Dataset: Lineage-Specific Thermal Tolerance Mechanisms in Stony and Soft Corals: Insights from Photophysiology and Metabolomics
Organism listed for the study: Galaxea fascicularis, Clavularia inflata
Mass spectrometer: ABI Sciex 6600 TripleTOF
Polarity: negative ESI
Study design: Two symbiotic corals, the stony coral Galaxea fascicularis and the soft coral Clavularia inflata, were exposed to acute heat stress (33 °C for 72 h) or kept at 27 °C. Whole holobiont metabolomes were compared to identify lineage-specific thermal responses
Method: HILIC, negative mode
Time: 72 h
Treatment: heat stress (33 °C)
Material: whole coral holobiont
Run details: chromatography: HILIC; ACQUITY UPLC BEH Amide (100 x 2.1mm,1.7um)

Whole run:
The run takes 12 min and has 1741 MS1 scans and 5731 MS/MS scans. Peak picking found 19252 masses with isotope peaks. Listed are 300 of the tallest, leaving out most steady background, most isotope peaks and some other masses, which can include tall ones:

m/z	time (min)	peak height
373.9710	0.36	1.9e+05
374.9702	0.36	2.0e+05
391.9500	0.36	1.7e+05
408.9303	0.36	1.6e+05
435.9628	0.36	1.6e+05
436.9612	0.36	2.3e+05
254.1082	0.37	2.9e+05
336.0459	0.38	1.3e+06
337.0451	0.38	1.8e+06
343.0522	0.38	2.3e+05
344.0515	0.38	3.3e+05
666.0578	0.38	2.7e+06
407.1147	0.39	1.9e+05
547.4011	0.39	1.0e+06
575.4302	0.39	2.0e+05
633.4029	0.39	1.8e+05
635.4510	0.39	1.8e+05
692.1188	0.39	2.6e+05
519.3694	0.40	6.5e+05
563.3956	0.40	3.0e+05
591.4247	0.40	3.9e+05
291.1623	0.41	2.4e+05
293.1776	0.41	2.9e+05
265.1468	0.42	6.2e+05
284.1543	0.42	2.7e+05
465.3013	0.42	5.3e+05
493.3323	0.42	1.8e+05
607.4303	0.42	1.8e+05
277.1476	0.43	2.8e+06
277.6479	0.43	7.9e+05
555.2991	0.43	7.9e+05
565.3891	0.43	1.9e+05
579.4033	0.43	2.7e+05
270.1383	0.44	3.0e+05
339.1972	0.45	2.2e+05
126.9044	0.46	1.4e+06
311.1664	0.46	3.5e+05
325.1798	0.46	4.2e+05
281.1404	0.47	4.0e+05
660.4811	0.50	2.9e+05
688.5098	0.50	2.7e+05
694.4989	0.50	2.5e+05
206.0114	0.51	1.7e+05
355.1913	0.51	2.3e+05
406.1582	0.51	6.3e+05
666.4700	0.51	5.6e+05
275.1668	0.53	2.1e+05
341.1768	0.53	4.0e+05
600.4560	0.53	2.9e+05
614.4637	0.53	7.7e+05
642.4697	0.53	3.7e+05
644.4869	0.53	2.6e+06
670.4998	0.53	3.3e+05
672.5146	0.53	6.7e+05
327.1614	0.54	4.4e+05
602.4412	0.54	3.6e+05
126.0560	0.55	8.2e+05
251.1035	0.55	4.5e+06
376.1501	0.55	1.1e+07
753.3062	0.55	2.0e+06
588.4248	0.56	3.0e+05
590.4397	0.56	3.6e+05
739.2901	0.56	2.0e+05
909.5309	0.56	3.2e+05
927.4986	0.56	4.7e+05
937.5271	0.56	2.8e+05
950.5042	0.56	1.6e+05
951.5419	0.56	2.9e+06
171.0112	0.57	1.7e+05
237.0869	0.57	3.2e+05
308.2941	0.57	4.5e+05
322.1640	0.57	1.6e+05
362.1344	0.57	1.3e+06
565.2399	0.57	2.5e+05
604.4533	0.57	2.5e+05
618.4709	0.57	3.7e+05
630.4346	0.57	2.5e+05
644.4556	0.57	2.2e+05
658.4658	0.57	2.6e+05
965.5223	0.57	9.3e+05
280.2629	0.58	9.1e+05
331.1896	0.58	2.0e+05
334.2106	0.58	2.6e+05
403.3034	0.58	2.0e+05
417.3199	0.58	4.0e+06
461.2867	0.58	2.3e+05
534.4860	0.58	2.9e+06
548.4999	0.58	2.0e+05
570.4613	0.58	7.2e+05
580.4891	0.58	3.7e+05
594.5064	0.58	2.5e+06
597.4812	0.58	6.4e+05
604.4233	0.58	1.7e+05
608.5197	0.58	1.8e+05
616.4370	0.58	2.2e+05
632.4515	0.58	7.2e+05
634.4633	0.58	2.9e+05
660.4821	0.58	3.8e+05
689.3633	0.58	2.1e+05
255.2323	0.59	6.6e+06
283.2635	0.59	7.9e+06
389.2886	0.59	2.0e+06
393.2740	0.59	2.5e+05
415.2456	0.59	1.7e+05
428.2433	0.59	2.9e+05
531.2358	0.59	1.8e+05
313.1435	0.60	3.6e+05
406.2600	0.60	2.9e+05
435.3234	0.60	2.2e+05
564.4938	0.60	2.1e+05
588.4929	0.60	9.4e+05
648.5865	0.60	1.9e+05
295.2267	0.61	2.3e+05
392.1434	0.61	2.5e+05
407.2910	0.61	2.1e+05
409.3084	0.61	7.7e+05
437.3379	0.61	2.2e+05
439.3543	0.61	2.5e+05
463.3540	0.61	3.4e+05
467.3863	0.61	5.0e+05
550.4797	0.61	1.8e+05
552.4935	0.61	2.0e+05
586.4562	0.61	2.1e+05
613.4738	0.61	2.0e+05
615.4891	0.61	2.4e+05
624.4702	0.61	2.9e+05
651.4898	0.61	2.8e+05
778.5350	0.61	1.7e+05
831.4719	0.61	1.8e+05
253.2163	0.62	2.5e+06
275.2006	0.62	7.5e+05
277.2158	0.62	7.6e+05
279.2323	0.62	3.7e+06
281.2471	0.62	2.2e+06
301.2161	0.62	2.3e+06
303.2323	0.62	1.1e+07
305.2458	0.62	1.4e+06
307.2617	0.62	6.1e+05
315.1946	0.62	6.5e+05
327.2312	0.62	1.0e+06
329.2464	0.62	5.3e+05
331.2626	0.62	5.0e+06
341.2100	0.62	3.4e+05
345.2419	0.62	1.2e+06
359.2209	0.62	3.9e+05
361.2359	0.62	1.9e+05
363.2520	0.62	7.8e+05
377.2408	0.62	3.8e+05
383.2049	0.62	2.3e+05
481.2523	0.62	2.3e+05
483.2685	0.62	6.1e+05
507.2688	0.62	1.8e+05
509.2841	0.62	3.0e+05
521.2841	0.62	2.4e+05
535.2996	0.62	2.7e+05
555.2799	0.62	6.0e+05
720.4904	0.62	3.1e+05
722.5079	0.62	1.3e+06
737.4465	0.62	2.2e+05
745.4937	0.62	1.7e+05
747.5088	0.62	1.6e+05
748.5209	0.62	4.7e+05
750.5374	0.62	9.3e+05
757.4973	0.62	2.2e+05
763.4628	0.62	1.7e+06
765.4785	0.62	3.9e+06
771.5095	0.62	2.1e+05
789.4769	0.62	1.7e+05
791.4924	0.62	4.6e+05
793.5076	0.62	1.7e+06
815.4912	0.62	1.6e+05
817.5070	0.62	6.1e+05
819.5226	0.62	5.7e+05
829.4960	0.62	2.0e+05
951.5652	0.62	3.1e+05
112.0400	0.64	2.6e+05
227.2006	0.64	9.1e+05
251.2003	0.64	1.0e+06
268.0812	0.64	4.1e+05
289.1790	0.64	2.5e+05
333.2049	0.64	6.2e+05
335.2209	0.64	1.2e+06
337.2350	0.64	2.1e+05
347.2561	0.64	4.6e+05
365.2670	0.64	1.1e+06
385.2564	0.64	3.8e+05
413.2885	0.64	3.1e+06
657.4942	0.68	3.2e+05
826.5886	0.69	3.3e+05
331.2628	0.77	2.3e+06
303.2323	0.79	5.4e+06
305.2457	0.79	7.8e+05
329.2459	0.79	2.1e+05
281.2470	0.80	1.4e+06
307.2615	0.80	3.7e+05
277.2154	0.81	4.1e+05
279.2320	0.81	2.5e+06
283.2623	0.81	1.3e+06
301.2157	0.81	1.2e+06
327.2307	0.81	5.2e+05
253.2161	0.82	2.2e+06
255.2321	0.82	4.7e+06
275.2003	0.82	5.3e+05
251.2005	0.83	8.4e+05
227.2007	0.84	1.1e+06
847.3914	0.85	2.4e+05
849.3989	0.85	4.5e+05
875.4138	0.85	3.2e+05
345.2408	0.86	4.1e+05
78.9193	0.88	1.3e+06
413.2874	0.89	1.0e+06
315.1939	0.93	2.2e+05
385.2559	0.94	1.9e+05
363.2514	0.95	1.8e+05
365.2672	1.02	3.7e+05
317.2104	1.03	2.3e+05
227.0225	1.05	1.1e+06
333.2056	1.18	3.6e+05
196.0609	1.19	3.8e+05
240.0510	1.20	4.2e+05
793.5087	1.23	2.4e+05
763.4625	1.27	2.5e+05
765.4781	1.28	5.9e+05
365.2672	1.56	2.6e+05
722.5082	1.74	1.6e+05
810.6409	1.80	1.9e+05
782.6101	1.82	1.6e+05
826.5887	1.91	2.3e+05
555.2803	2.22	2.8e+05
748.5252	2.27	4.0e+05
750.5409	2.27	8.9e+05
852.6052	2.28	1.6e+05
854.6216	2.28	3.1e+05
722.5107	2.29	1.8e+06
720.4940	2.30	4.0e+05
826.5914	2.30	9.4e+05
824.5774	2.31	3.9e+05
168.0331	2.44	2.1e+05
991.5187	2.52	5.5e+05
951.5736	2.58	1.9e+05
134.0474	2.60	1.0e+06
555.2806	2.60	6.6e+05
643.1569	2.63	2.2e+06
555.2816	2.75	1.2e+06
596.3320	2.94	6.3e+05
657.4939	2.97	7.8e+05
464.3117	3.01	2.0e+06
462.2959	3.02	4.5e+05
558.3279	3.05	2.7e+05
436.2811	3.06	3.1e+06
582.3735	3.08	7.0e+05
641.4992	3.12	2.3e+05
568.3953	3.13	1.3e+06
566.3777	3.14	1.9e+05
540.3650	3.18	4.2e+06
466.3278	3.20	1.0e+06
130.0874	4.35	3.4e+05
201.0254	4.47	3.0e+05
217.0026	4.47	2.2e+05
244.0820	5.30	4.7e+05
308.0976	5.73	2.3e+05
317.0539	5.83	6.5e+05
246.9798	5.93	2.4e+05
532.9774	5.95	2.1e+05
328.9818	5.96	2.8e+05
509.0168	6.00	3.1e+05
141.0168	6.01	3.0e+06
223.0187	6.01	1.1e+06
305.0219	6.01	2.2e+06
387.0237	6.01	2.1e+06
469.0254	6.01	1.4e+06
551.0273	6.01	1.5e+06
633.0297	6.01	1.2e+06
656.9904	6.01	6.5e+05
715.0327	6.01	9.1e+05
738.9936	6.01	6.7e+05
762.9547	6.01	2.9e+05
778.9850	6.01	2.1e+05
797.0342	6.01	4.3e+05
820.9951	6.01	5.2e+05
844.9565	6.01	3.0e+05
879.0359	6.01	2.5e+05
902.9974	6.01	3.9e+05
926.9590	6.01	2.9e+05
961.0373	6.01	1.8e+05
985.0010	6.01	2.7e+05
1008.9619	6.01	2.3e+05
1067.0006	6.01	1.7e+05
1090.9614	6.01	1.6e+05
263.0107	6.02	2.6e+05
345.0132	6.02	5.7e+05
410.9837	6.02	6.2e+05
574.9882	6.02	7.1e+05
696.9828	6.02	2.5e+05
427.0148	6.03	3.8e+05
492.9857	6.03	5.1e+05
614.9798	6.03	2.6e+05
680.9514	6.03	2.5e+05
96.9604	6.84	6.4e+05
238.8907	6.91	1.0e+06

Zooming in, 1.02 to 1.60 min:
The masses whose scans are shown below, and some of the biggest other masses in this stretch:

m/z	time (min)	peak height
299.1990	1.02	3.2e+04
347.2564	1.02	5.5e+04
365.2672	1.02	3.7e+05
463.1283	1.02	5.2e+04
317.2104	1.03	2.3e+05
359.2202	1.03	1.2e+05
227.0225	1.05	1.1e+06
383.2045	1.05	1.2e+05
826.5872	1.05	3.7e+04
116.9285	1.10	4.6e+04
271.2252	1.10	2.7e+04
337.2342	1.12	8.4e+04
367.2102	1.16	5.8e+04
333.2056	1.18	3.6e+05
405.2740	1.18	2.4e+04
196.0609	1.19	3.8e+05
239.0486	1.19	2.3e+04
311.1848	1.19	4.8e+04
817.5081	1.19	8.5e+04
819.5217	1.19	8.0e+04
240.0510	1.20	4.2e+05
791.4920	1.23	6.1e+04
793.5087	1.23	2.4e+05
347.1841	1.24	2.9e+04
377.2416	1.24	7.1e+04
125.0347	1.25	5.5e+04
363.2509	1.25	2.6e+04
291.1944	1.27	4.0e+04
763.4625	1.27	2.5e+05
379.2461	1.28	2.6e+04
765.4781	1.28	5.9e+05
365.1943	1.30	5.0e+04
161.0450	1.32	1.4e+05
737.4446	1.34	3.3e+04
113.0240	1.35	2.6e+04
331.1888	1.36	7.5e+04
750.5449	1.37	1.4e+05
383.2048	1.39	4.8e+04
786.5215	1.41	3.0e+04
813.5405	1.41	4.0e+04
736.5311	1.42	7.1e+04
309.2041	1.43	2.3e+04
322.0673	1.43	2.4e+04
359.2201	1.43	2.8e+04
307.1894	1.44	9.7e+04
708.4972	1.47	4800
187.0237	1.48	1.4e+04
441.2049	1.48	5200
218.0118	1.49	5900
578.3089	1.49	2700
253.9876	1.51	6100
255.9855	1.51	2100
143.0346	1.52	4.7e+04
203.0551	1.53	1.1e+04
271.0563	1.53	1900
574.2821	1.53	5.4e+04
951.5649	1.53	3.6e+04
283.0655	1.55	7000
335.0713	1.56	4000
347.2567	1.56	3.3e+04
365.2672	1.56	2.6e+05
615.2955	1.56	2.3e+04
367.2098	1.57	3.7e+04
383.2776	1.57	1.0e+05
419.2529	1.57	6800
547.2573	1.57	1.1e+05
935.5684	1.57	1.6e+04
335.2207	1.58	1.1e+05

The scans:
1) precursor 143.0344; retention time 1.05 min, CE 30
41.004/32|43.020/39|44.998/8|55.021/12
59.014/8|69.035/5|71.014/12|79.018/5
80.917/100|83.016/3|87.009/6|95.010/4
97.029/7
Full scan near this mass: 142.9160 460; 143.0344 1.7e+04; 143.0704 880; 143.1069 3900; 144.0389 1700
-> The ion is C6H7O4-. Much of the strong signal is not assigned to this ion.

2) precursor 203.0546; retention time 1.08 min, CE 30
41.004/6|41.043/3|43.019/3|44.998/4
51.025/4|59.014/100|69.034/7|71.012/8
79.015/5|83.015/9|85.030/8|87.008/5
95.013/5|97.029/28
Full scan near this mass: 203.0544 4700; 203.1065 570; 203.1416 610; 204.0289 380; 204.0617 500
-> The ion is C8H11O6-.
Fragment ions: 41.004: C2HO- | 51.025: C4H3- | 59.014: C2H3O2- | 69.034: C4H5O- | 71.012: C3H3O2- | 83.015: C4H3O2- | 85.030: C4H5O2- | 87.008: C3H3O3- | 95.013: C5H3O2- | 97.029: C5H5O2-
Possible structures for C8H12O6 [M-H]- (probability): CC(=O)OC1C2OCC(O2)C(O)C1O: 10% | CC(=O)OC1C(O)C2COC(O2)C1O: 10% | none of these: 80%

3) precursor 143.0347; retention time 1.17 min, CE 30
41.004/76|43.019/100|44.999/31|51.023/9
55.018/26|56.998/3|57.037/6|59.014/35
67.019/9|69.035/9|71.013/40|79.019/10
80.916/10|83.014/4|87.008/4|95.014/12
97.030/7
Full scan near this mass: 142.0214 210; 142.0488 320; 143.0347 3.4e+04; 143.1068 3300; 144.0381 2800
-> The ion is C6H7O4-.
Fragment ions: 41.004: C2HO- | 43.019: C2H3O- | 44.999: CHO2- loss of C5H6O2 | 51.023: C4H3- loss of C2H4O4 | 55.018: C3H3O- loss of C3H4O3 | 59.014: C2H3O2- loss of C4H4O2 | 67.019: C4H3O- loss of C2H4O3 | 69.035: C4H5O- loss of C2H2O3 | 71.013: C3H3O2- loss of C3H4O2 | 79.019: C5H3O- loss of CH2O2 + H2O | 83.014: C4H3O2- loss of C2H4O2 | 87.008: C3H3O3- loss of C3H4O | 95.014: C5H3O2- loss of CH4O2 | 97.030: C5H5O2- loss of CH2O2

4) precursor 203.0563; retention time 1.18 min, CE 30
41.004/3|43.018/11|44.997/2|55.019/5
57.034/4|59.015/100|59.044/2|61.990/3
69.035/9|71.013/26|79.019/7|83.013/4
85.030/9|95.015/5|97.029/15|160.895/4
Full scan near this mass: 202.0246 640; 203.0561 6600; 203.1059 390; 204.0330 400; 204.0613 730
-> The ion is C8H11O6-.
Fragment ions: 43.018: C2H3O- | 55.019: C3H3O- | 59.015: C2H3O2- | 69.035: C4H5O- | 71.013: C3H3O2- | 79.019: C5H3O- | 85.030: C4H5O2- | 97.029: C5H5O2-
Possible structures for C8H12O6 [M-H]- (probability): CC(=O)OC1C2OCC(O2)C(O)C1O: 10% | CC(=O)OC1C(O)C2COC(O2)C1O: 10% | none of these: 80%

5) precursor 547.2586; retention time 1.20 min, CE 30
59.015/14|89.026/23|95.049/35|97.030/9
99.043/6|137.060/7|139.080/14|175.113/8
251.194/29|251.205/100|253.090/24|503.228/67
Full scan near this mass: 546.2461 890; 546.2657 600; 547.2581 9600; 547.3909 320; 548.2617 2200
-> The ion is best explained as C33H34F3N2O2-.
Fragment ions: 59.015: C2H3O2- | 95.049: C6H7O- | 97.030: C5H5O2- | 99.043: C3H6F3- | 503.228: C31H30F3N2O- loss of C2H4O

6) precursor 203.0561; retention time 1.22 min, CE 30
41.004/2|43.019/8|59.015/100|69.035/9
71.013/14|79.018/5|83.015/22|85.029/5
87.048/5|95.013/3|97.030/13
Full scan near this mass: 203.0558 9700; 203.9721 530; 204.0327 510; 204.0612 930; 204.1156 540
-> The ion is C8H11O6-.
Fragment ions: 43.019: C2H3O- | 59.015: C2H3O2- | 69.035: C4H5O- | 71.013: C3H3O2- | 79.018: C5H3O- | 83.015: C4H3O2- | 85.029: C4H5O2- | 97.030: C5H5O2-
Possible structures for C8H12O6 [M-H]- (probability): CC(=O)OC1C2OCC(O2)C(O)C1O: 10% | CC(=O)OC1C(O)C2COC(O2)C1O: 10% | none of these: 80%

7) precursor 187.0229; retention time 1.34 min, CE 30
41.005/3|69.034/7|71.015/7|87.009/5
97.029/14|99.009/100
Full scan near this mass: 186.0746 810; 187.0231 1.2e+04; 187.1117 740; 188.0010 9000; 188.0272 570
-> The ion is C7H7O6-.
Fragment ions: 69.034: C4H5O- | 71.015: C3H3O2- | 87.009: C3H3O3- | 97.029: C5H5O2- loss of C2H2O4 | 99.009: C4H3O3- loss of C3H4O3

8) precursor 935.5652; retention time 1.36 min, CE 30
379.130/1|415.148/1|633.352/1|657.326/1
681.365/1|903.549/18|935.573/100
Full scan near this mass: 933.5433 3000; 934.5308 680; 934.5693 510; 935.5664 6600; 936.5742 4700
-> The ion is C48H89O13P2-. A better scan would help confirm this.
Fragment ions: 903.549: C47H85O12P2- loss of CH4O | 935.573: C48H89O13P2- (precursor)
Possible structures for C48H90O13P2 [M-H]- (probability): CCCCCC=CCC=CCC=CCCCCC(=O)OCC(COP(=O)(O)OCC(O)COP(=O)(O)O)OC(=O)CCCCCCCCCCCCCCCCCCCCCCC: 18% | CCCCCC=CCC=CCC=CCCCCC(=O)OC(COC(=O)CCCCCCCCCCCCCCCCCCCCCCC)COP(=O)(O)OCC(O)COP(=O)(O)O: 5% | CCCCCC=CCC=CCC=CCCCCCCCCC(=O)OCC(COP(=O)(O)OCC(O)COP(=O)(O)O)OC(=O)CCCCCCCCCCCCCCCCCCC: 3% | none of these: 74%

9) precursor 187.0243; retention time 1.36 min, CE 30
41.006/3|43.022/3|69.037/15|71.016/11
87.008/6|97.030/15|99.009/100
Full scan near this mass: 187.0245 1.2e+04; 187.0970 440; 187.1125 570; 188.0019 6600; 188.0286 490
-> The ion is C7H7O6-.
Fragment ions: 87.008: C3H3O3- | 97.030: C5H5O2- loss of C2H2O4 | 99.009: C4H3O3- loss of C3H4O3

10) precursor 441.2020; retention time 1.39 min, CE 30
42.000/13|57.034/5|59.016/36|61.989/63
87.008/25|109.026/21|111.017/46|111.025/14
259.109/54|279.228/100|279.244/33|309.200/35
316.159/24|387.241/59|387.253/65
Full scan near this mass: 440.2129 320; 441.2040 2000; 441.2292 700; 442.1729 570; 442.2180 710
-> Low-mass fragments fit 87.008 C3H3O3-, 57.034 C3H5O-. No confident formula. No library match.

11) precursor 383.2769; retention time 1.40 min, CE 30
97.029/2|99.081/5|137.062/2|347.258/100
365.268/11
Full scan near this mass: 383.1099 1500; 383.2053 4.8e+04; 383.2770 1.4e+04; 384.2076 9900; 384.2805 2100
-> Ion C22H39O5-, likely [M-H]- of C22H40O5; structure open.
Fragment ions: 99.081: C6H11O- | 347.258: C22H35O3- loss of 2 H2O | 365.268: C22H37O4- loss of H2O
Possible structures for C22H40O5 [M-H]- (probability): CCCCC(C)(O)CC=CC1C(O)CC(=O)C1CCCCCCC(O)CO: 9% | CCCCC(C)CC(O)CCC1C(O)CC(=O)C1CCCCCCC(=O)O (in silico): 3% | none of these: 88%

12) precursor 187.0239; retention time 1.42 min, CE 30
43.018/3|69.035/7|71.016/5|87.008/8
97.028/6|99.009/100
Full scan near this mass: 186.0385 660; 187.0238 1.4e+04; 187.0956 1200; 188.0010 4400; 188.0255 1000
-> The ion is C7H7O6-.
Fragment ions: 69.035: C4H5O- | 87.008: C3H3O3- | 99.009: C4H3O3- loss of C3H4O3

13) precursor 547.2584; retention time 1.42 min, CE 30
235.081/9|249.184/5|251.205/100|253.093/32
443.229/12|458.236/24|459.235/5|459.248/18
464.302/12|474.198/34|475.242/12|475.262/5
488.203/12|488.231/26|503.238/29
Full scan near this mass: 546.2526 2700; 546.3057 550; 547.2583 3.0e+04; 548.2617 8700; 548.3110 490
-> Ranked ion formulas (unconfirmed): C30H38F3N2O2S-, score 0.41. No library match.

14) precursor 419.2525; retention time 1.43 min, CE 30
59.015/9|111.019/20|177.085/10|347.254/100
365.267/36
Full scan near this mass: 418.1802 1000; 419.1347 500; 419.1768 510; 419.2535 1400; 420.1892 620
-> Appears at about the same time as scan 11, and the two masses fit one molecule, C22H40O5, as [M-H]- there and [M+Cl]- here. So this ion is probably C22H40ClO5-.

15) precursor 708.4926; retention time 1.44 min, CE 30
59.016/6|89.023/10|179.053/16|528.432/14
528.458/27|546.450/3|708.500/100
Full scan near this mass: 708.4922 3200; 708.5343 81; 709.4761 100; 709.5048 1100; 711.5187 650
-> Precursor loses C6H12O6 to 528.432. Low-mass fragments fit 89.023 C3H5O3-. No confident formula. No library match.

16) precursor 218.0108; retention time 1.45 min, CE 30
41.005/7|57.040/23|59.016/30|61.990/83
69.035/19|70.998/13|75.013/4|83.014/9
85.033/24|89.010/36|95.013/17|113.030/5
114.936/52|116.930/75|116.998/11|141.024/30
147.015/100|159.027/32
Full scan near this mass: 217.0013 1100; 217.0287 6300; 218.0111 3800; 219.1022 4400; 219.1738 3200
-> No confident formula. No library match.

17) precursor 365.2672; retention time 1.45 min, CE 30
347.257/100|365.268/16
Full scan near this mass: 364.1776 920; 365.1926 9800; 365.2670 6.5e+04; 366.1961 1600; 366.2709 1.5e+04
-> Elutes with scan 11, and the two masses fit one molecule, C22H40O5, as [M-H]- there and [M-H-H2O]- here. That would make the ion C22H37O4-.
Fragment ions: 347.257: C22H35O3- loss of H2O | 365.268: C22H37O4- (precursor)

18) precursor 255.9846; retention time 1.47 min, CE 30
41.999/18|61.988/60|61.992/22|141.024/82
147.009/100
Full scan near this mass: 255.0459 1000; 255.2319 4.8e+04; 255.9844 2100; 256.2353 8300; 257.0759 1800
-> Ranked ion formulas (unconfirmed): C10H7ClNO3S-, score 0.14. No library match. The spectrum may be mixed.

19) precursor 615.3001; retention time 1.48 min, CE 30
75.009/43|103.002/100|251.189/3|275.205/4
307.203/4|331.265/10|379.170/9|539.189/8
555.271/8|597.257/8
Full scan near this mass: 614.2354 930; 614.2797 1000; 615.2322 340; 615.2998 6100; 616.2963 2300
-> Low-mass fragments fit 103.002 C3H3O4-, 75.009 C2H3O3-. No confident formula. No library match.

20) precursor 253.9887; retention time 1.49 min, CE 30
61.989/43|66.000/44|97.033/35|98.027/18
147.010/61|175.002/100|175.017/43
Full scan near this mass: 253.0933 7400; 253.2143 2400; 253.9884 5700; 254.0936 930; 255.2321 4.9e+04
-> Ranked ion formulas (unconfirmed): C7H9ClNO5S-, score 0.38. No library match.

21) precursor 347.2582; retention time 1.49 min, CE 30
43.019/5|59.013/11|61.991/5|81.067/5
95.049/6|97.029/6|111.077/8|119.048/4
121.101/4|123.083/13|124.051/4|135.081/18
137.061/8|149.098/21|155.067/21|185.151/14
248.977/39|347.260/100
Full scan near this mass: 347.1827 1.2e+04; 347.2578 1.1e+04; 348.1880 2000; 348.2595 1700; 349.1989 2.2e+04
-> Ion formula probably C22H35O3-. This ion alone may not settle the call. The spectrum may be mixed.

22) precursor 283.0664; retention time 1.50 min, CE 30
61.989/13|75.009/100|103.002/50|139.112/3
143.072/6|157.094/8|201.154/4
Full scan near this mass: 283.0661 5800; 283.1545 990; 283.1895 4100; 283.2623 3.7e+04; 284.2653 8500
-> Ranked ion formulas (unconfirmed): C9H15O10-, score 0.54; C10H11N4O6-, score 0.45. Assuming C9H15O10-: peaks explained: 143.072 C7H11O3-, 103.002 C3H3O4-, 75.009 C2H3O3-. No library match. The spectrum may be mixed.

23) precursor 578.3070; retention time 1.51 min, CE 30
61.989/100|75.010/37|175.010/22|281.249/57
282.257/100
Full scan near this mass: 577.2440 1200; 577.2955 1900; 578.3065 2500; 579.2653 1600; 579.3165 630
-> Ion formula probably C25H48F3NO8P-. This ion alone may not settle the call.
Fragment ions: 281.249: C18H33O2-

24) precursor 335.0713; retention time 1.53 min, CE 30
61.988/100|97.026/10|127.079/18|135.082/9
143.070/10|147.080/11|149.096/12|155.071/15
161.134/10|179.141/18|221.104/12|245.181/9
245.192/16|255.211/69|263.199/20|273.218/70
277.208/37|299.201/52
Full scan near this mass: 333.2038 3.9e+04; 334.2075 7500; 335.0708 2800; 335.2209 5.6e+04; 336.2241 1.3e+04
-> No confident formula. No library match. The spectrum may be mixed.

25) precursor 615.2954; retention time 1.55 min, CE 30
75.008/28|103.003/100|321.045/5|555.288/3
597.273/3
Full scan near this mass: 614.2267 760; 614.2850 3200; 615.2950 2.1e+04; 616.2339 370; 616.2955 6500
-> Low-mass fragments fit 103.003 C3H3O4-, 75.008 C2H3O3-. No confident formula. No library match.

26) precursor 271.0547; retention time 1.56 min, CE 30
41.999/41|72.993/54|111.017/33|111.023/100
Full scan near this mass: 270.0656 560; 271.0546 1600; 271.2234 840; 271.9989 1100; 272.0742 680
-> Reads as inorganic or metal-containing ion. A better scan would help confirm this. The spectrum may be mixed.

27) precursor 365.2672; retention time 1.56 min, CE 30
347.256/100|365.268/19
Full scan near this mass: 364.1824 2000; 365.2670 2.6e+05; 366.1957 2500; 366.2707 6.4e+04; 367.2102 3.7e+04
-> Comes out with scan 11, and together they fit one molecule, C22H40O5, as [M-H]- there and [M-H-H2O]- here. The ion is then C22H37O4-.
Fragment ions: 347.256: C22H35O3- loss of H2O | 365.268: C22H37O4- (precursor)

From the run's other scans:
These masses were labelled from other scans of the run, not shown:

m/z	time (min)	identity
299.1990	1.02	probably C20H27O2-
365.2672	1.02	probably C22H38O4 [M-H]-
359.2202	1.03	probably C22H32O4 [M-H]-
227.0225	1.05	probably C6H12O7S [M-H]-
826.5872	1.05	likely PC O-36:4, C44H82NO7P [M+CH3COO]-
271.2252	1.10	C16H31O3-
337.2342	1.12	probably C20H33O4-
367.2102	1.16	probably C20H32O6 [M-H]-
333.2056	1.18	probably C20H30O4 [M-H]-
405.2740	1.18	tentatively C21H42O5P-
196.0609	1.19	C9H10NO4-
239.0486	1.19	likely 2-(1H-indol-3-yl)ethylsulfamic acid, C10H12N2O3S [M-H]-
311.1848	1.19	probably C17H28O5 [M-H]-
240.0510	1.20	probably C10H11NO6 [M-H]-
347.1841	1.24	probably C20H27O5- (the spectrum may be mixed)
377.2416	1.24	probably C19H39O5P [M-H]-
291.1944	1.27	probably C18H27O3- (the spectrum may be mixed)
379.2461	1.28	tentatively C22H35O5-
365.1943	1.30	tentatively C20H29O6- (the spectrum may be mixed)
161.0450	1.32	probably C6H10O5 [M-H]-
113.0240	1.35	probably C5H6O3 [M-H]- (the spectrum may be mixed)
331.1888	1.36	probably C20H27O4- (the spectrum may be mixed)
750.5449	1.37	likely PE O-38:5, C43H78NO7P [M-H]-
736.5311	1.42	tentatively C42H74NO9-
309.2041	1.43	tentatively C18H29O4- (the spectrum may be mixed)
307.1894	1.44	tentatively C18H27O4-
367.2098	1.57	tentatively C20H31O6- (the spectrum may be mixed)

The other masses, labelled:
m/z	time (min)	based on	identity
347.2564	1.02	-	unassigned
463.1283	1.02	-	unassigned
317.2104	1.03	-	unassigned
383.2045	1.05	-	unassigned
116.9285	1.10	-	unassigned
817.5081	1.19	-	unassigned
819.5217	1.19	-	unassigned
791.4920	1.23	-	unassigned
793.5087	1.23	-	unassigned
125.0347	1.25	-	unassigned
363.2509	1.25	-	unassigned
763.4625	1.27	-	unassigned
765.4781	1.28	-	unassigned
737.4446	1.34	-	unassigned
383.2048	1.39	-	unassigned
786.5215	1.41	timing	probably [M+Cl]- of the molecule that gives 750.5449 (likely PE O-38:5)
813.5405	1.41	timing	probably [M+NO3]- of the molecule that gives 750.5449 (likely PE O-38:5)
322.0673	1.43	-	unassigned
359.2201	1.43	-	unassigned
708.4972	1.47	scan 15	unassigned
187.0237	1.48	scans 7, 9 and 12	C7H7O6-
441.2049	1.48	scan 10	unassigned
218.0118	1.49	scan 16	unassigned
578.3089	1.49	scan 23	tentatively C25H48F3NO8P-
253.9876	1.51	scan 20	unassigned
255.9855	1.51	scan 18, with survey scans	probably an isotope peak of 253.9876
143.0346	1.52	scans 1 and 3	probably C6H7O4- (the spectrum may be mixed)
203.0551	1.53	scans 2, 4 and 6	C8H11O6-
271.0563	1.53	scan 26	probably an inorganic or metal-containing ion
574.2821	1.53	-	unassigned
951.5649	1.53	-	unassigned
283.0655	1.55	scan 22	unassigned
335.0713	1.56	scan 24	unassigned
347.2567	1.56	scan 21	tentatively C22H35O3- (the spectrum may be mixed)
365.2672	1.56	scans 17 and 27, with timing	probably [M-H-H2O]- of the molecule that gives 383.2776 (C22H40O5)
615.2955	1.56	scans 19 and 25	unassigned
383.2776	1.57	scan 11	probably C22H40O5 [M-H]-
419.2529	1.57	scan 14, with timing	probably [M+Cl]- of the molecule that gives 383.2776 (C22H40O5)
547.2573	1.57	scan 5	C33H34F3N2O2-
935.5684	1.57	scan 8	probably C48H89O13P2-
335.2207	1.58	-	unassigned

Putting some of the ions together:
- At 1.37 min, 3 masses probably come from one molecule, likely PE O-38:5 (C43H78NO7P): 750.5449 [M-H]-, 786.5215 [M+Cl]- and 813.5405 [M+NO3]-.
- At 1.57 min, 3 masses probably come from one molecule, C22H40O5: 383.2776 [M-H]-, 419.2529 [M+Cl]- and 365.2672 [M-H-H2O]-.